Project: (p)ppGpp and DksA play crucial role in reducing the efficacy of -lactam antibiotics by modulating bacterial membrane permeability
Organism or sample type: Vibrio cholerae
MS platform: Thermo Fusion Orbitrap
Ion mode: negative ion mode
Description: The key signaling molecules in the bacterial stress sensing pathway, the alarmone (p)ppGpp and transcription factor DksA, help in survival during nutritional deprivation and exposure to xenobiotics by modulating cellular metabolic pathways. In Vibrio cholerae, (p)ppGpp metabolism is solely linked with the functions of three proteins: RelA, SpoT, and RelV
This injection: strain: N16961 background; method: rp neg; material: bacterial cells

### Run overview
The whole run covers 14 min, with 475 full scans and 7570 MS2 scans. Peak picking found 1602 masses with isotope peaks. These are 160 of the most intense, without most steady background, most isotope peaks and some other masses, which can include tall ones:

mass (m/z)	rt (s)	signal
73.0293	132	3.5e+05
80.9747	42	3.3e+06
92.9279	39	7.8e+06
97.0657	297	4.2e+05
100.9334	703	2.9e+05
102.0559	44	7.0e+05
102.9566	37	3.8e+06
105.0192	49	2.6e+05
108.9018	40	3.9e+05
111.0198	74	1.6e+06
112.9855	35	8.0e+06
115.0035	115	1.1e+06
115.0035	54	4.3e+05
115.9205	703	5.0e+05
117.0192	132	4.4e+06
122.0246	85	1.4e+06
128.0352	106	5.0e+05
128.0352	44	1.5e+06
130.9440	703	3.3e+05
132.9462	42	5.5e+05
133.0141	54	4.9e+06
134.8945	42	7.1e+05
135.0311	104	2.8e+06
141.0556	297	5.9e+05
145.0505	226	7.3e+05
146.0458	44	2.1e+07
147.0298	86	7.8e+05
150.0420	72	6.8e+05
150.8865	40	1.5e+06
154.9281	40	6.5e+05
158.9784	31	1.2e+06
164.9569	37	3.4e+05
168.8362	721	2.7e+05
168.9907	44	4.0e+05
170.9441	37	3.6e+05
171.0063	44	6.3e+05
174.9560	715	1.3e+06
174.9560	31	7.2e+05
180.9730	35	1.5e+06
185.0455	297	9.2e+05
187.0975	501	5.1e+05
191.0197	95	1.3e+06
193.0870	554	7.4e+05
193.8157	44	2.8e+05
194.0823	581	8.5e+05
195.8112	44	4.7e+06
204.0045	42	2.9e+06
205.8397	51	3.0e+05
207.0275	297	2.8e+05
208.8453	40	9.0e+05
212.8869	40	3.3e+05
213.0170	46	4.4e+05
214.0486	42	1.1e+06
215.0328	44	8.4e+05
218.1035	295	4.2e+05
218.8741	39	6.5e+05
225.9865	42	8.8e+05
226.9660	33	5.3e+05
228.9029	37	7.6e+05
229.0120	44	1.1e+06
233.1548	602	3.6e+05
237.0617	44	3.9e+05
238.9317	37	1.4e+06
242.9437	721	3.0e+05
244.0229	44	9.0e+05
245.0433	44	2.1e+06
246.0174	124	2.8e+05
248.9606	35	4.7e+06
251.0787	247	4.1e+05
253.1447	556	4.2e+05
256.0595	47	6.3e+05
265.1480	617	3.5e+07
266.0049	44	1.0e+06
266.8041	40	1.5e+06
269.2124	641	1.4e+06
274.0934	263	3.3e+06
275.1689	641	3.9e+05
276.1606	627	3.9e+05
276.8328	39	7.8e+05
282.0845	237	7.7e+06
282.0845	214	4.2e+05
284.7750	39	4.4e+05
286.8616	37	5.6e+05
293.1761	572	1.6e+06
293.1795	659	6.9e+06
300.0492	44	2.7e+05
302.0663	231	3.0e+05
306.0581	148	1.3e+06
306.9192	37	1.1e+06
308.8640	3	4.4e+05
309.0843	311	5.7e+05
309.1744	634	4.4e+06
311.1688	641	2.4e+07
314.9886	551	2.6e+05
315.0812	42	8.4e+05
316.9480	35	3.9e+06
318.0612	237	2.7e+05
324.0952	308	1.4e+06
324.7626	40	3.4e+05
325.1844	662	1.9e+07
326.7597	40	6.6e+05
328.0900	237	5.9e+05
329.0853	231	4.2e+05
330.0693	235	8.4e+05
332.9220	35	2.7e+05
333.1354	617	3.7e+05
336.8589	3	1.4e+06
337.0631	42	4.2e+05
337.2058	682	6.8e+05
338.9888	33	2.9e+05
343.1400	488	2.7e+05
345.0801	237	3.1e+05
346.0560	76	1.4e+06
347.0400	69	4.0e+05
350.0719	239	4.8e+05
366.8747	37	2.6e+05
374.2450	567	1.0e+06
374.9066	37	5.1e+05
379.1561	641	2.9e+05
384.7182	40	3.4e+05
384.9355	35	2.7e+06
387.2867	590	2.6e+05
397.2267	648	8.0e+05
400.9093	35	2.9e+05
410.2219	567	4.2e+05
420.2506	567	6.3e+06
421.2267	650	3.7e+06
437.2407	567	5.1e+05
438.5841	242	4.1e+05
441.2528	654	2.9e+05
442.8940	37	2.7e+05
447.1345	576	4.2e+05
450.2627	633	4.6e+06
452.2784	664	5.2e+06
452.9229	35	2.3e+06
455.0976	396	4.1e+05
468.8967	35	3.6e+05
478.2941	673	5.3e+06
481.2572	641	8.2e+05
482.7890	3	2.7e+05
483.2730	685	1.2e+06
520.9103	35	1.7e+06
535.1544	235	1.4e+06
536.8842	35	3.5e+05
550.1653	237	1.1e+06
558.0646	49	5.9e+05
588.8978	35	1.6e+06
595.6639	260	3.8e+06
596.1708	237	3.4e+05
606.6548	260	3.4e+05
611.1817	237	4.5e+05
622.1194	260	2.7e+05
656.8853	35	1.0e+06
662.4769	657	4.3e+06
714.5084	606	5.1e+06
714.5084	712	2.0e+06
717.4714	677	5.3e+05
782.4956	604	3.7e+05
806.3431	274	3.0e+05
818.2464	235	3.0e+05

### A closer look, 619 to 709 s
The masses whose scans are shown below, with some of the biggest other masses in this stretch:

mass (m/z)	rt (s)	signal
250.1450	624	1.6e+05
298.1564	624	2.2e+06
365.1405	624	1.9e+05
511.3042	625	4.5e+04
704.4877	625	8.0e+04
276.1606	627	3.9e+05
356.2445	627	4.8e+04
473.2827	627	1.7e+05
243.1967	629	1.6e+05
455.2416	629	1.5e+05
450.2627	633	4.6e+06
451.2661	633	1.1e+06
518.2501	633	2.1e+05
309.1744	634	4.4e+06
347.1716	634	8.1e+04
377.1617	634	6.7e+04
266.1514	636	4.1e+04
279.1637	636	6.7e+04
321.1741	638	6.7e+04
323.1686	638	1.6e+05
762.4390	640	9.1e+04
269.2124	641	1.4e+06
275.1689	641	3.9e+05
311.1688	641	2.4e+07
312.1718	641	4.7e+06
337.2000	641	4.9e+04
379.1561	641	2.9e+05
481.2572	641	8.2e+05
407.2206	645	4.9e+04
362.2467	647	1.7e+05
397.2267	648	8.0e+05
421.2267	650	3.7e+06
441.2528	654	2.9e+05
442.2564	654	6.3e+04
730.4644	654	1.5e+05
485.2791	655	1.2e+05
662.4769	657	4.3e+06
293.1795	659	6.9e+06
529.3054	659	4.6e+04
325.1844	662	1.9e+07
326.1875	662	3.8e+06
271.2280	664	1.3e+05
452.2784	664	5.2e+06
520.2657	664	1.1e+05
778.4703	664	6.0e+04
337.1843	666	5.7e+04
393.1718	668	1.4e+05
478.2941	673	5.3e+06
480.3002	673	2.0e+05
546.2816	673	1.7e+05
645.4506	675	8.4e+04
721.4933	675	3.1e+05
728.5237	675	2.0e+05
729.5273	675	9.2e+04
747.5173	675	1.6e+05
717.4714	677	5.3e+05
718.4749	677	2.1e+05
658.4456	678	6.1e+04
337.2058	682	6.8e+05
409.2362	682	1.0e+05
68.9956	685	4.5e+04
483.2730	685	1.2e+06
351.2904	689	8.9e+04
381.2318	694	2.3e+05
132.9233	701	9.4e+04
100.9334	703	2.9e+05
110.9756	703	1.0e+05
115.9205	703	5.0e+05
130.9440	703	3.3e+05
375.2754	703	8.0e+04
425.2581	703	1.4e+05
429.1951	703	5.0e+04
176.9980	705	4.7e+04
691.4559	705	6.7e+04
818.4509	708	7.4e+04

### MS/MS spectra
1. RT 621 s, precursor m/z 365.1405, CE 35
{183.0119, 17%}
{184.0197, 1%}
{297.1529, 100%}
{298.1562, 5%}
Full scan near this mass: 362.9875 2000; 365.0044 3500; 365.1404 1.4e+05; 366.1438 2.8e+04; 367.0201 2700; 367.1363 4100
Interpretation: Ion C17H26NaO5S-, likely [M-H+HCOONa]- of C16H26O3S; structure open. Confidence 0.93. Likely class: Benzene and substituted derivatives. This ion alone may not settle the call.
Annotated peaks: 297.1529: C16H25O3S- (loss of CHNaO2) | 183.0119: C8H7O3S-

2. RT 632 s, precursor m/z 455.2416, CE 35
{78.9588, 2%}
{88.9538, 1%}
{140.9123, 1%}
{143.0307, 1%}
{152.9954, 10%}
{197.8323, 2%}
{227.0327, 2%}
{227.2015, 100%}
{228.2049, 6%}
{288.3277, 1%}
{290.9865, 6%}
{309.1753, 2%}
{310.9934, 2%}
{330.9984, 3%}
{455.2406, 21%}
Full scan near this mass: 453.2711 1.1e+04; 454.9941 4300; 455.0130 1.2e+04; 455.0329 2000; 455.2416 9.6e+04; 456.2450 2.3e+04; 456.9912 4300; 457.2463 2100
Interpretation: Level 3: LPG 14:0 | C20H41O9P | [M-H]-.
Annotated peaks: 455.2406: C20H40O9P- precursor | 227.2015: C14H27O2- | 152.9954: C3H6O5P-

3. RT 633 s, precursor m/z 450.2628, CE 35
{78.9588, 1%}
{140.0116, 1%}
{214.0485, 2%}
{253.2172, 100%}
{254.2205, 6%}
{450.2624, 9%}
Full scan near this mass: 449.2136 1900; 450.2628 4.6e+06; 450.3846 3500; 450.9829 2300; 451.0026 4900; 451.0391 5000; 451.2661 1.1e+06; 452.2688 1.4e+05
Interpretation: LPE 16:1, C21H42NO7P, [M-H]-; lysophosphatidylethanolamine by its class-specific fragments.
Annotated peaks: 450.2624: C21H41NO7P- precursor | 253.2172: C16H29O2-

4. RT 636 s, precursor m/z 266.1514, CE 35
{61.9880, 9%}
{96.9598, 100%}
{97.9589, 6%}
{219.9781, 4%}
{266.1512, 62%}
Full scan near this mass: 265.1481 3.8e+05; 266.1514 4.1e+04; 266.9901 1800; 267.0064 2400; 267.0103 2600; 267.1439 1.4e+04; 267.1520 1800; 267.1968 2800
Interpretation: [M-H]- of C12H26O4S; probably Dodecyl sulfate, CCCCCCCCCCCCOS(=O)(=O)O or a near isomer. Confidence 0.85. Likely class: Organic sulfuric acids and derivatives. The selected precursor is its M+1 isotope peak.

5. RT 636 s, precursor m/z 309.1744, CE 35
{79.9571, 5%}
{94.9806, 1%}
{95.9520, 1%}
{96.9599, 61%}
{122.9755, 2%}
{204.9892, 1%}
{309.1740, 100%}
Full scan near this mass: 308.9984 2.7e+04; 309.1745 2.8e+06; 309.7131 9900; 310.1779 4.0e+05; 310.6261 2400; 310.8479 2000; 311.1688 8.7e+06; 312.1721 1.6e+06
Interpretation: Composition C14H29O5S-; not identified further. Confidence 1.00. Likely class: Organic sulfuric acids and derivatives.
Annotated peaks: 309.1740: C14H29O5S- precursor | 96.9599: HO4S-

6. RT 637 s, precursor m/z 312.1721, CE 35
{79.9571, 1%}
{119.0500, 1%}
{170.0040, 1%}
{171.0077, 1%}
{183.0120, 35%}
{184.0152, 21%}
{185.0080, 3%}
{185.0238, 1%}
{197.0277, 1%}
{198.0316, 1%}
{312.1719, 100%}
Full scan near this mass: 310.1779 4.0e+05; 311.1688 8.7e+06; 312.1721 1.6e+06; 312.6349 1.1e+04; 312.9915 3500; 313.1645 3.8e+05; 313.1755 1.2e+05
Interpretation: Ion C17H27O3S-, likely [M-H]- of C17H28O3S; structure open. Confidence 0.93. Likely class: Benzene and substituted derivatives. The selected precursor is its M+1 isotope peak.

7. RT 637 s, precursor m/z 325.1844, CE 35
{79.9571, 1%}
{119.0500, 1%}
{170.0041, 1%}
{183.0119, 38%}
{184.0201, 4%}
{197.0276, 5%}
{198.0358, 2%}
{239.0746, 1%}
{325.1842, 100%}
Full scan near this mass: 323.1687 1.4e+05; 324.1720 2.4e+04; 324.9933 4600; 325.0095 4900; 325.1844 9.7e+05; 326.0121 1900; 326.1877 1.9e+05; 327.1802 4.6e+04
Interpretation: [M-H]- of C18H30O3S; a weak lead is 4-dodecan-6-ylbenzenesulfonic acid, CCCCCCC(CCCCC)c1ccc(S(=O)(=O)O)cc1 or something close to it. Confidence 0.52. Likely class: Benzene and substituted derivatives.
Annotated peaks: 325.1842: C18H29O3S- precursor | 197.0276: C9H9O3S- | 184.0201: C8H8O3S-• | 183.0119: C8H7O3S-

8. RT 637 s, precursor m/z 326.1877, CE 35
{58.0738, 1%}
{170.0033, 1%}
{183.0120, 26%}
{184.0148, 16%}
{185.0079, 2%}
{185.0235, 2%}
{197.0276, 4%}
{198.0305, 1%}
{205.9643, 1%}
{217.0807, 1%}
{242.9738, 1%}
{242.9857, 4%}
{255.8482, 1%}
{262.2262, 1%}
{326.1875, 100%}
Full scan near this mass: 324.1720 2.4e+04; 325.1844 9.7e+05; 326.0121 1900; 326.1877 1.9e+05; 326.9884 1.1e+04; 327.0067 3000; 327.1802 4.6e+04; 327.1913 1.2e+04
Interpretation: [M-H]- of C18H30O3S; a weak lead is 4-dodecan-6-ylbenzenesulfonic acid, CCCCCCC(CCCCC)c1ccc(S(=O)(=O)O)cc1 or something close to it. Confidence 0.51. Likely class: Benzene and substituted derivatives. The selected precursor is its M+1 isotope peak.

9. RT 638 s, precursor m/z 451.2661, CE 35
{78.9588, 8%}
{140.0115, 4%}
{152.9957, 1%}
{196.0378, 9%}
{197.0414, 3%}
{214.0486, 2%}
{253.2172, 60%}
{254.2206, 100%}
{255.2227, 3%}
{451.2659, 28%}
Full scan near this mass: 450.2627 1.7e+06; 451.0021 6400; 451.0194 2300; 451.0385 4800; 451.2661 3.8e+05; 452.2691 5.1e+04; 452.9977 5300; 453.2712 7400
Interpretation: Tentative composition C21H41NO7P-. The selected precursor is its M+1 isotope peak.

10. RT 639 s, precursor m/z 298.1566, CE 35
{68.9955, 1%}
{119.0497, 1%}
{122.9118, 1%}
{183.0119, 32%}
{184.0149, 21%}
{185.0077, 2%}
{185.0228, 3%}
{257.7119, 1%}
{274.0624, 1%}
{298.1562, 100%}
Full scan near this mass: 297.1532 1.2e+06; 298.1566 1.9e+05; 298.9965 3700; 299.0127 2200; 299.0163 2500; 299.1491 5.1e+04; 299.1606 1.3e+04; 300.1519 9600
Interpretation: Ion C16H25O3S-, likely [M-H]- of C16H26O3S; structure open. Confidence 0.93. Likely class: Benzene and substituted derivatives. The selected precursor is its M+1 isotope peak.

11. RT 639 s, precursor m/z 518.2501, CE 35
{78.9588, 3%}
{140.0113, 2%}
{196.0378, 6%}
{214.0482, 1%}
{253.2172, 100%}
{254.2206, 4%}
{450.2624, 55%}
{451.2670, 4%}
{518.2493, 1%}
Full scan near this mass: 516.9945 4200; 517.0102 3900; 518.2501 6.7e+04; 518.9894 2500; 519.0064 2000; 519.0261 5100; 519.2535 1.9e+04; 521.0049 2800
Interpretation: Elutes with scan 3, and the two masses fit one molecule, C21H42NO7P, as [M-H]- there and [M-H+HCOONa]- here. Likely the lipid LPE 16:1 (C21H42NO7P, [M-H+HCOONa]-). This ion alone may not settle the call. Confidence 0.71.
Annotated peaks: 518.2493: C22H42NNaO9P- precursor | 450.2624: C21H41NO7P- (loss of CHNaO2) | 253.2172: C16H29O2-

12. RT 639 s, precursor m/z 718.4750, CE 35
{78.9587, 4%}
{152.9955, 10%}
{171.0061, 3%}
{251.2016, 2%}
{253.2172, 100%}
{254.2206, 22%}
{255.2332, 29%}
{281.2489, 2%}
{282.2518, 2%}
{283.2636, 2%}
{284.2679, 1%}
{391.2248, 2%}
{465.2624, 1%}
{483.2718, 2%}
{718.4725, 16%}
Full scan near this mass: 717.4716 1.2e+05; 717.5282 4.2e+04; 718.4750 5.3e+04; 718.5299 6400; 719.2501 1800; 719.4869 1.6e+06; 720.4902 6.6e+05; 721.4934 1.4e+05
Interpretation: Composition C38H70O10P-; not identified further. Confidence 0.97. Likely class: Glycerophospholipids. The selected precursor is its M+1 isotope peak.

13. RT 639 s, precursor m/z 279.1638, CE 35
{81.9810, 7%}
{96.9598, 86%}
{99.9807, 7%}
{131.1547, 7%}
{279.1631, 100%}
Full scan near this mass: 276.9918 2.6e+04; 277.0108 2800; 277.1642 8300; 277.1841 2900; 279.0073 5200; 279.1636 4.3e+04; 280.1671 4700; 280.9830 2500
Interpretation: Ion C13H27O4S-, likely [M-H]- of C13H28O4S; structure open. This scan alone may not settle the call. Confidence 0.72.
Annotated peaks: 279.1631: C13H27O4S- precursor | 96.9598: HO4S-
Candidates for C13H28O4S [M-H]-, with the chance of each: 0.23 tridecyl hydrogen sulfate, CCCCCCCCCCCCCOS(=O)(=O)O | 0.03 10-methyldodecyl hydrogen sulfate, CCC(C)CCCCCCCCCOS(=O)(=O)O | 0.74 not listed

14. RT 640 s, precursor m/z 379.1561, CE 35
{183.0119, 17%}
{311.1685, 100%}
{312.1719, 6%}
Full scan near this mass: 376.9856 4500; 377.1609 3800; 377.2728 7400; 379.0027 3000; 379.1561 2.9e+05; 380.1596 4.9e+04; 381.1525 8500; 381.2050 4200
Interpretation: Ion C18H28NaO5S-, likely [M-H+HCOONa]- of C17H28O3S; structure open. Confidence 0.93. Likely class: Benzene and substituted derivatives. This ion alone may not settle the call.
Annotated peaks: 311.1685: C17H27O3S- (loss of CHNaO2) | 183.0119: C8H7O3S-

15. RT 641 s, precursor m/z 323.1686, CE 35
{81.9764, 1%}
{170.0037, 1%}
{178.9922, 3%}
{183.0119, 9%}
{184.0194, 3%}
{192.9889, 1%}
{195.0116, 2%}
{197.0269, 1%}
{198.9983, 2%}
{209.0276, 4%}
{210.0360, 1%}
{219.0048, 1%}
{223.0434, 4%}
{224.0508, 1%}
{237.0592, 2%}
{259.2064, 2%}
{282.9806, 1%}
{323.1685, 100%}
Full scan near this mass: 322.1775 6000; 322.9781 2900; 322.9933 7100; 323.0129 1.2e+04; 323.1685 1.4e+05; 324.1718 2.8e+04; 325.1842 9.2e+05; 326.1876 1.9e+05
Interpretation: Ion C18H27O3S-, likely [M-H]- of C18H28O3S; structure open. Confidence 0.98. Likely class: Tetralins.
Annotated peaks: 323.1685: C18H27O3S- precursor | 259.2064: C18H27O- (loss of O2S) | 237.0592: C12H13O3S- (loss of C6H14) | 224.0508: C11H12O3S-• | 223.0434: C11H11O3S- | 210.0360: C10H10O3S-• | 209.0276: C10H9O3S- | 197.0269: C9H9O3S- | 195.0116: C9H7O3S- | 184.0194: C8H8O3S-• | 183.0119: C8H7O3S- | 170.0037: C7H6O3S-•
Candidates for C18H28O3S [M-H]-, with the chance of each: 0.17 CCCCCCCC1CCC(C)c2ccc(S(=O)(=O)O)cc21 | 0.03 CCCCCCCCC1CCCc2ccc(S(=O)(=O)O)cc21 (in silico) | 0.80 not listed

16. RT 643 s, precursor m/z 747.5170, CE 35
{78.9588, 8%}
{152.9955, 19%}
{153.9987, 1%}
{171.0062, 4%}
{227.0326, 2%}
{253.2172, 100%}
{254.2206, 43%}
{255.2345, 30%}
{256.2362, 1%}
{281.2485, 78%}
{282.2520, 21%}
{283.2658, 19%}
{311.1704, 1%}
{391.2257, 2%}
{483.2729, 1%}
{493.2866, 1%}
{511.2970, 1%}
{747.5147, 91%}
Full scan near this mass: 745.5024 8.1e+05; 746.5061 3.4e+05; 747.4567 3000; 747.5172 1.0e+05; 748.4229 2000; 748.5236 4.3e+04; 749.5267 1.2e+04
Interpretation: Ion C40H76O10P-, likely [M-H]- of C40H77O10P; structure open. Confidence 0.97. Likely class: Glycerophospholipids.
Annotated peaks: 747.5147: C40H76O10P- precursor | 281.2485: C18H33O2- | 253.2172: C16H29O2- | 171.0062: C3H8O6P- | 152.9955: C3H6O5P- | 78.9588: O3P-

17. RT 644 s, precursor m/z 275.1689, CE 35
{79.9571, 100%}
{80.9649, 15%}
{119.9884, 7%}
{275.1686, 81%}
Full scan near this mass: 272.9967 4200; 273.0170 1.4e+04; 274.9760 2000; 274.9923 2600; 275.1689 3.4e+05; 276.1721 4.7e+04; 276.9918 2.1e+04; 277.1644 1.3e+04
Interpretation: Ion C14H27O3S-, likely [M-H]- of C14H28O3S; structure open. Confidence 1.00. Likely class: Organic sulfonic acids and derivatives.
Annotated peaks: 275.1686: C14H27O3S- precursor | 80.9649: HO3S-
Candidates for C14H28O3S [M-H]-, with the chance of each: 0.44 tetradec-1-ene-1-sulfonic acid, CCCCCCCCCCCCC=CS(=O)(=O)O | 0.56 not listed

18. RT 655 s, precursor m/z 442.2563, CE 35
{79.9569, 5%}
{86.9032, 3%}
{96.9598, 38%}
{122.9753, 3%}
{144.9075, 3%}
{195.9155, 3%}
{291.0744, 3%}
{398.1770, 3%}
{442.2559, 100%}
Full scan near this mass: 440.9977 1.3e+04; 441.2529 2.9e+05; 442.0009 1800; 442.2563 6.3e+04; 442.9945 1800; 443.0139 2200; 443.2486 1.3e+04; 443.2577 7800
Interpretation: [M-H]- of C20H42O8S; a weak lead is CCCCCCCCCCCCOCCOCCOCCOCCOS(=O)(=O)O or something close to it. Confidence 0.53. Likely class: Organic sulfuric acids and derivatives. The selected precursor is its M+1 isotope peak.

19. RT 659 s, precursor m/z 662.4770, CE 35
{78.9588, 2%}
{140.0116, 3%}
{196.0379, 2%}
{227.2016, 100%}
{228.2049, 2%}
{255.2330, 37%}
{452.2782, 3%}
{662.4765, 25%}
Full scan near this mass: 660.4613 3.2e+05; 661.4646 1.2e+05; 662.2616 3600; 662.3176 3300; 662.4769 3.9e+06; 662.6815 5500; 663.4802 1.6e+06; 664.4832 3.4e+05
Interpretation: The fragments point to phosphatidylethanolamine: PE 14:0_16:0, C35H70NO8P, [M-H]-.
Annotated peaks: 662.4765: C35H69NO8P- precursor | 255.2330: C16H31O2- | 227.2016: C14H27O2-

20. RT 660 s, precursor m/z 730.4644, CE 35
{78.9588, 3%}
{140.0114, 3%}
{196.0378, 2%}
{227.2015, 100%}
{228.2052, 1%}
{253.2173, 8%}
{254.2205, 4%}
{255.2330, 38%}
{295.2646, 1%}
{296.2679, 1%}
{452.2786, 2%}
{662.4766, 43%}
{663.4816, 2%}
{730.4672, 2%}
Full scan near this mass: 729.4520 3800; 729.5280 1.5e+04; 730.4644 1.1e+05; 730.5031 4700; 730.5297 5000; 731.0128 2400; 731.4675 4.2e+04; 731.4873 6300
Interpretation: Elutes with scan 19, and the two masses fit one molecule, C35H70NO8P, as [M-H]- there and [M-H+HCOONa]- here. Lipid PE 30:0 (C35H70NO8P, [M-H+HCOONa]-); chains and positions are not fixed. This ion alone may not settle the call. Confidence 0.92.
Annotated peaks: 730.4672: C36H70NNaO10P- precursor | 662.4766: C35H69NO8P- (loss of CHNaO2) | 255.2330: C16H31O2- | 253.2173: C16H29O2- | 227.2015: C14H27O2-

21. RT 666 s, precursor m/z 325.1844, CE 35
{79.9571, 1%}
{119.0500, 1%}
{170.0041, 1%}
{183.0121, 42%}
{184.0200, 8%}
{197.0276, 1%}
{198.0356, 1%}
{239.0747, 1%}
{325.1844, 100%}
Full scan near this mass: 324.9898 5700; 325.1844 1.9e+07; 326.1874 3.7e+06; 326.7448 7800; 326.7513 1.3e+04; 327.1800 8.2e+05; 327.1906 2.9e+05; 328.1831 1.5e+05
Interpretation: Composition C18H29O3S-; not identified further. Confidence 1.00. Likely class: Benzene and substituted derivatives.
Annotated peaks: 325.1844: C18H29O3S- precursor | 184.0200: C8H8O3S-• | 183.0121: C8H7O3S-

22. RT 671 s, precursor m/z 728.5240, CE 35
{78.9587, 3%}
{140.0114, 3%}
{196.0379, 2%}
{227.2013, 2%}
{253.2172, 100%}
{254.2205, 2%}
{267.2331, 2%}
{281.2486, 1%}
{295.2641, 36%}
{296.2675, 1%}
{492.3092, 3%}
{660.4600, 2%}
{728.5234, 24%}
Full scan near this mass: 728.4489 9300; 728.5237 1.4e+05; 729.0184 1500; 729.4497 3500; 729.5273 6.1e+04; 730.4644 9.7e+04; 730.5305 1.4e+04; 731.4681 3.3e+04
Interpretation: [M-H]- of PE 16:1_19:1, C40H76NO8P (rule-based lipid annotation).
Annotated peaks: 728.5234: C40H75NO8P- precursor | 295.2641: C19H35O2- | 253.2172: C16H29O2-

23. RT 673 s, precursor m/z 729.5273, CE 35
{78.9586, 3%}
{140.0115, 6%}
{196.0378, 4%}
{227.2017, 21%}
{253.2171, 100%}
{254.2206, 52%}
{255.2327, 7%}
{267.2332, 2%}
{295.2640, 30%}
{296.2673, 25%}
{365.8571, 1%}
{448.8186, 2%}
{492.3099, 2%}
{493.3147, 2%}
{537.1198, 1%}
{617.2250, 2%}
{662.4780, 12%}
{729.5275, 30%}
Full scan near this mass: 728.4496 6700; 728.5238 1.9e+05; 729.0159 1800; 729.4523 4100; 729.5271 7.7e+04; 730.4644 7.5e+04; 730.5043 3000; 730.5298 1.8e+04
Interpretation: Tentative composition C40H75NO8P-.

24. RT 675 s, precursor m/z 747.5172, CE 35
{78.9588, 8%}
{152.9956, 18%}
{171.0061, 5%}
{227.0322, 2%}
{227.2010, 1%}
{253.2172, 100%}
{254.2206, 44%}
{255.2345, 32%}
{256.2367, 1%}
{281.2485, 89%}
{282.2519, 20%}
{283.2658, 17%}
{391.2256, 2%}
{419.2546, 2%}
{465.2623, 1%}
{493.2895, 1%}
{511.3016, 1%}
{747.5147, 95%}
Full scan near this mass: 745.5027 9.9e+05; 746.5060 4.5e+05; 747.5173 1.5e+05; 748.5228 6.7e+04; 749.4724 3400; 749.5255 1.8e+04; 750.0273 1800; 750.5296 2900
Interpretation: Ion C40H76O10P-, likely [M-H]- of C40H77O10P; structure open. Confidence 0.97. Likely class: Glycerophospholipids.
Annotated peaks: 747.5147: C40H76O10P- precursor | 281.2485: C18H33O2- | 253.2172: C16H29O2- | 171.0061: C3H8O6P- | 152.9956: C3H6O5P- | 78.9588: O3P-

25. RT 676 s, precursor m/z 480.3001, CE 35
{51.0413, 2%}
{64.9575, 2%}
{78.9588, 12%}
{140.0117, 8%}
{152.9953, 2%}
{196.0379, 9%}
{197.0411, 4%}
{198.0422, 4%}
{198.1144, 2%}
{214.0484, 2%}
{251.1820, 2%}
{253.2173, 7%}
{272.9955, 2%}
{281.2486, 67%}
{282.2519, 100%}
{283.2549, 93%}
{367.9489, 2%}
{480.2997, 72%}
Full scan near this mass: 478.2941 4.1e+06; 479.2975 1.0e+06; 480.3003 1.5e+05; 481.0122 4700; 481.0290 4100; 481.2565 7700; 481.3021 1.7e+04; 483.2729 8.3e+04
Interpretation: Composition C23H45NO7P-; not identified further. Confidence 0.93. Likely class: Glycerophospholipids. The selected precursor is its M+2 isotope peak.

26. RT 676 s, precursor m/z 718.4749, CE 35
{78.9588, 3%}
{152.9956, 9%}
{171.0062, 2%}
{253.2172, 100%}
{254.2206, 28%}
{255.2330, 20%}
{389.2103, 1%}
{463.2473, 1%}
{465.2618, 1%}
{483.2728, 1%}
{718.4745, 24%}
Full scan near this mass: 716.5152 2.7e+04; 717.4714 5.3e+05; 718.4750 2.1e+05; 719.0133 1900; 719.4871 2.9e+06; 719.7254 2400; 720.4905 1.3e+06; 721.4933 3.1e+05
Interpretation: Tentative composition C38H70O10P-.

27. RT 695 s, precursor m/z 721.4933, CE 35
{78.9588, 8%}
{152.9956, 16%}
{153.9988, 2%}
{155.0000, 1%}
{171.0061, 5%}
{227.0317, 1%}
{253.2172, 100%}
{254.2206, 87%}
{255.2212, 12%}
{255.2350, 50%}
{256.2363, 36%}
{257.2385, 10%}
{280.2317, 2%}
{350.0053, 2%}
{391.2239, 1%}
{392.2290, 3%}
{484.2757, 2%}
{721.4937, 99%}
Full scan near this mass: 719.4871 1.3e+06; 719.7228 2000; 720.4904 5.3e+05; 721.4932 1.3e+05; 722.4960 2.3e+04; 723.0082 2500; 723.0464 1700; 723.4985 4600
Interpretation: Composition C38H72O10P-; not identified further. The selected precursor is its M+2 isotope peak.

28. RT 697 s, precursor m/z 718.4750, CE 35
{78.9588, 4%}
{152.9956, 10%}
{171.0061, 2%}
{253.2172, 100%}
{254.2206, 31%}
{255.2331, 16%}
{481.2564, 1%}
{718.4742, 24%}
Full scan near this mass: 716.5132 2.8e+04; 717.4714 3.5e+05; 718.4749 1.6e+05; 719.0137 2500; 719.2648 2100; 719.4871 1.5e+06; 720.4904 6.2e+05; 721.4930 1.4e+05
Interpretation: Tentative composition C38H70O10P-.

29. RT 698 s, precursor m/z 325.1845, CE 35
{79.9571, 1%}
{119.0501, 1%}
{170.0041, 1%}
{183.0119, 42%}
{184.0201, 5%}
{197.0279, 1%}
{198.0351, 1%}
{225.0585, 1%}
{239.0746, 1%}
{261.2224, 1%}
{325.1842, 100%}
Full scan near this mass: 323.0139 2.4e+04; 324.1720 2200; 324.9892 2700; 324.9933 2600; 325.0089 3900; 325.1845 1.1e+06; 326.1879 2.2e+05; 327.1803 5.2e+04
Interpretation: [M-H]- of C18H30O3S; a weak lead is 4-dodecan-6-ylbenzenesulfonic acid, CCCCCCC(CCCCC)c1ccc(S(=O)(=O)O)cc1 or something close to it. Confidence 0.52. Likely class: Benzene and substituted derivatives.
Annotated peaks: 325.1842: C18H29O3S- precursor | 184.0201: C8H8O3S-• | 183.0119: C8H7O3S-

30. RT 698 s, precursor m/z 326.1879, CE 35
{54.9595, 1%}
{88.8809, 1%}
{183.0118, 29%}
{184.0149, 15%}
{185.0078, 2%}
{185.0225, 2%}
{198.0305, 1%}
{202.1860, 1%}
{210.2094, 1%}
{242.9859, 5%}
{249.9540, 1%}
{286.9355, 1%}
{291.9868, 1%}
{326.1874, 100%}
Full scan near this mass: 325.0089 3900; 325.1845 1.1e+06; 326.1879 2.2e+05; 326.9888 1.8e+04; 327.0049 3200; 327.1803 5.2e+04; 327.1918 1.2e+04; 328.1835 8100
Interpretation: [M-H]- of C18H30O3S; a weak lead is 4-dodecan-6-ylbenzenesulfonic acid, CCCCCCC(CCCCC)c1ccc(S(=O)(=O)O)cc1 or something close to it. Confidence 0.51. Likely class: Benzene and substituted derivatives. The selected precursor is its M+1 isotope peak.

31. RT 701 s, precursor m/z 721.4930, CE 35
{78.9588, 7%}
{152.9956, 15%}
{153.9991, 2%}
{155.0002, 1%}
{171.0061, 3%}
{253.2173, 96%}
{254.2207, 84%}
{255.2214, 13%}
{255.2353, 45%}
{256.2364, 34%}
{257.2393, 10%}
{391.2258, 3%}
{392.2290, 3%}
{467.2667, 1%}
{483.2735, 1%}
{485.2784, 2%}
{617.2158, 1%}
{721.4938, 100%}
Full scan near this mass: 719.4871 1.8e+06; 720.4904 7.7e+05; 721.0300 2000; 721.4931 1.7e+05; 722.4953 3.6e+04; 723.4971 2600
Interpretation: Composition C38H72O10P-; not identified further. The selected precursor is its M+2 isotope peak.

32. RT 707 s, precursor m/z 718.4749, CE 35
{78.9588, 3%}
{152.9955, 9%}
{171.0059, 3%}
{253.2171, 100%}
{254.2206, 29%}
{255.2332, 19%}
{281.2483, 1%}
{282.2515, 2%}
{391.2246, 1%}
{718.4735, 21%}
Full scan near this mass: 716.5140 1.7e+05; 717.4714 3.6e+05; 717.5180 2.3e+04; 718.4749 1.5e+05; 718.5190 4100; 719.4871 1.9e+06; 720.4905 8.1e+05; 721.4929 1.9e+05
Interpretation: Tentative composition C38H70O10P-.

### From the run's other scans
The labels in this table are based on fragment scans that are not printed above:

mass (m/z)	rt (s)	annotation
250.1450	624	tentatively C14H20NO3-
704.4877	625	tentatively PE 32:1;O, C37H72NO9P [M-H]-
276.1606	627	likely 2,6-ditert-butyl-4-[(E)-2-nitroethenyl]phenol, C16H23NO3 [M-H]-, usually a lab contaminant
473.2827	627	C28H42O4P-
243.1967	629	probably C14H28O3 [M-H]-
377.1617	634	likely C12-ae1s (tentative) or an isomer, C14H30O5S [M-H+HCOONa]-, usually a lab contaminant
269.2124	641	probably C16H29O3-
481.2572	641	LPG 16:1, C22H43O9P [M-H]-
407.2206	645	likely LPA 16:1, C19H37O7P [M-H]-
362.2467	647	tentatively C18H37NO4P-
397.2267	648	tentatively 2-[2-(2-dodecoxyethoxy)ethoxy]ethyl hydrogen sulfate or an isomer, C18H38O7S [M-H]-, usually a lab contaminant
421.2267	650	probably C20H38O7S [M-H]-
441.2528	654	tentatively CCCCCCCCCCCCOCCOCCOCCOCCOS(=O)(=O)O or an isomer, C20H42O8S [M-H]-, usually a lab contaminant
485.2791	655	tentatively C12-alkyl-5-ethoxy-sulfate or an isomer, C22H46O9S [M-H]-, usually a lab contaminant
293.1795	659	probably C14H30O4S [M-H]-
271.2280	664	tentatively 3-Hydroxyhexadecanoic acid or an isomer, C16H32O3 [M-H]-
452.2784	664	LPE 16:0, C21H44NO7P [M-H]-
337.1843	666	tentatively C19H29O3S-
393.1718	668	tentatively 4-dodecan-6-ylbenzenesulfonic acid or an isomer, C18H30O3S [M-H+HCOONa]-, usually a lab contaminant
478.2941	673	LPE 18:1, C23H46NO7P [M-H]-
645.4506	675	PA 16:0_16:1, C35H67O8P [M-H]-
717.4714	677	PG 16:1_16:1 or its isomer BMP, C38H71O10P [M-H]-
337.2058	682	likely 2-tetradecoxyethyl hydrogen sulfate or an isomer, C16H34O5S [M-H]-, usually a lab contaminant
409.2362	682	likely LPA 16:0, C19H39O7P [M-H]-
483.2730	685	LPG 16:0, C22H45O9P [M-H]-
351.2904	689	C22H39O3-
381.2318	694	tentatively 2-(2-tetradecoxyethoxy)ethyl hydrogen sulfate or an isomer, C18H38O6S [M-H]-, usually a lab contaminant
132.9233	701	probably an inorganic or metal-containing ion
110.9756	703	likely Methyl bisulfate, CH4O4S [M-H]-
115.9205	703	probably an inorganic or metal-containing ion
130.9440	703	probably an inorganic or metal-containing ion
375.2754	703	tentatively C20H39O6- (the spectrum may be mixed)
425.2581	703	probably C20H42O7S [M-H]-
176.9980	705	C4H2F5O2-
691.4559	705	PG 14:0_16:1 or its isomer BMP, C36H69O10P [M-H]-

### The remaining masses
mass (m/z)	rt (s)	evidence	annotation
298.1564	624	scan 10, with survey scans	probably an isotope peak of 297.1532
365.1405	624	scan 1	probably C16H26O3S [M-H+HCOONa]-
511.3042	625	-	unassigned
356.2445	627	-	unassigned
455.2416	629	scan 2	LPG 14:0, C20H41O9P [M-H]-
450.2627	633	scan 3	LPE 16:1, C21H42NO7P [M-H]-
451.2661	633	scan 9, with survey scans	probably an isotope peak of 450.2627
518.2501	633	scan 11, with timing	probably [M-H+HCOONa]- of the molecule that gives 450.2627 (LPE 16:1)
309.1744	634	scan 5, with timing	probably [M-H]- of the molecule that gives 377.1617 (likely C12-ae1s (tentative) or an isomer), usually a lab contaminant
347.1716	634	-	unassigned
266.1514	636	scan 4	perhaps an isotope peak of C12H25O4S-
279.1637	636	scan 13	probably C13H28O4S [M-H]-
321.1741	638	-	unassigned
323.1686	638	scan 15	probably C18H28O3S [M-H]-
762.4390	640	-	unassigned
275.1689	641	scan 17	probably C14H28O3S [M-H]-
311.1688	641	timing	probably [M-H]- of the molecule that gives 379.1561 (C17H28O3S)
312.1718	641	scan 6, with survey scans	probably an isotope peak of 311.1688
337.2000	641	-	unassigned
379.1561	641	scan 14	probably C17H28O3S [M-H+HCOONa]-
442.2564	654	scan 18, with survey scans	probably an isotope peak of 441.2528
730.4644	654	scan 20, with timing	probably [M-H+HCOONa]- of the molecule that gives 662.4769 (PE 14:0_16:0)
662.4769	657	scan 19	PE 14:0_16:0, C35H70NO8P [M-H]-
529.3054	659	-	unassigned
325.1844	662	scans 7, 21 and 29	tentatively 4-dodecan-6-ylbenzenesulfonic acid or an isomer, C18H30O3S [M-H]-, usually a lab contaminant
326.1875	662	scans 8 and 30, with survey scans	probably an isotope peak of 325.1844
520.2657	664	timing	probably [M-H+HCOONa]- of the molecule that gives 452.2784 (LPE 16:0)
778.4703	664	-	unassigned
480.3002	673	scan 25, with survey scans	probably an isotope peak of 478.2941
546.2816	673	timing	probably [M-H+HCOONa]- of the molecule that gives 478.2941 (LPE 18:1)
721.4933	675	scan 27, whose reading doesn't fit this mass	unassigned
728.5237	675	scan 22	PE 16:1_19:1, C40H76NO8P [M-H]-
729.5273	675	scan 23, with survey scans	probably an isotope peak of 728.5237
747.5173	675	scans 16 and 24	probably C40H77O10P [M-H]-
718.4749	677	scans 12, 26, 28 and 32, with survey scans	probably an isotope peak of 717.4714
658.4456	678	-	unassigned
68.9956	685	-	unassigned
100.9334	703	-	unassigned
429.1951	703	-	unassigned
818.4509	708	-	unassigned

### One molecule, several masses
- At 633 s, 2 masses probably come from one molecule, LPE 16:1 (C21H42NO7P): 450.2627 [M-H]- and 518.2501 [M-H+HCOONa]-.
- At 634 s, 2 masses probably come from one molecule, likely C12-ae1s (tentative) or an isomer (C14H30O5S), usually a lab contaminant: 377.1617 [M-H+HCOONa]- and 309.1744 [M-H]-.
- At 641 s, 2 masses probably come from one molecule, C17H28O3S: 379.1561 [M-H+HCOONa]- and 311.1688 [M-H]-.
- At 657 s, 2 masses probably come from one molecule, PE 14:0_16:0 (C35H70NO8P): 662.4769 [M-H]- and 730.4644 [M-H+HCOONa]-.
- At 664 s, 2 masses probably come from one molecule, LPE 16:0 (C21H44NO7P): 452.2784 [M-H]- and 520.2657 [M-H+HCOONa]-.
- At 673 s, 2 masses probably come from one molecule, LPE 18:1 (C23H46NO7P): 478.2941 [M-H]- and 546.2816 [M-H+HCOONa]-.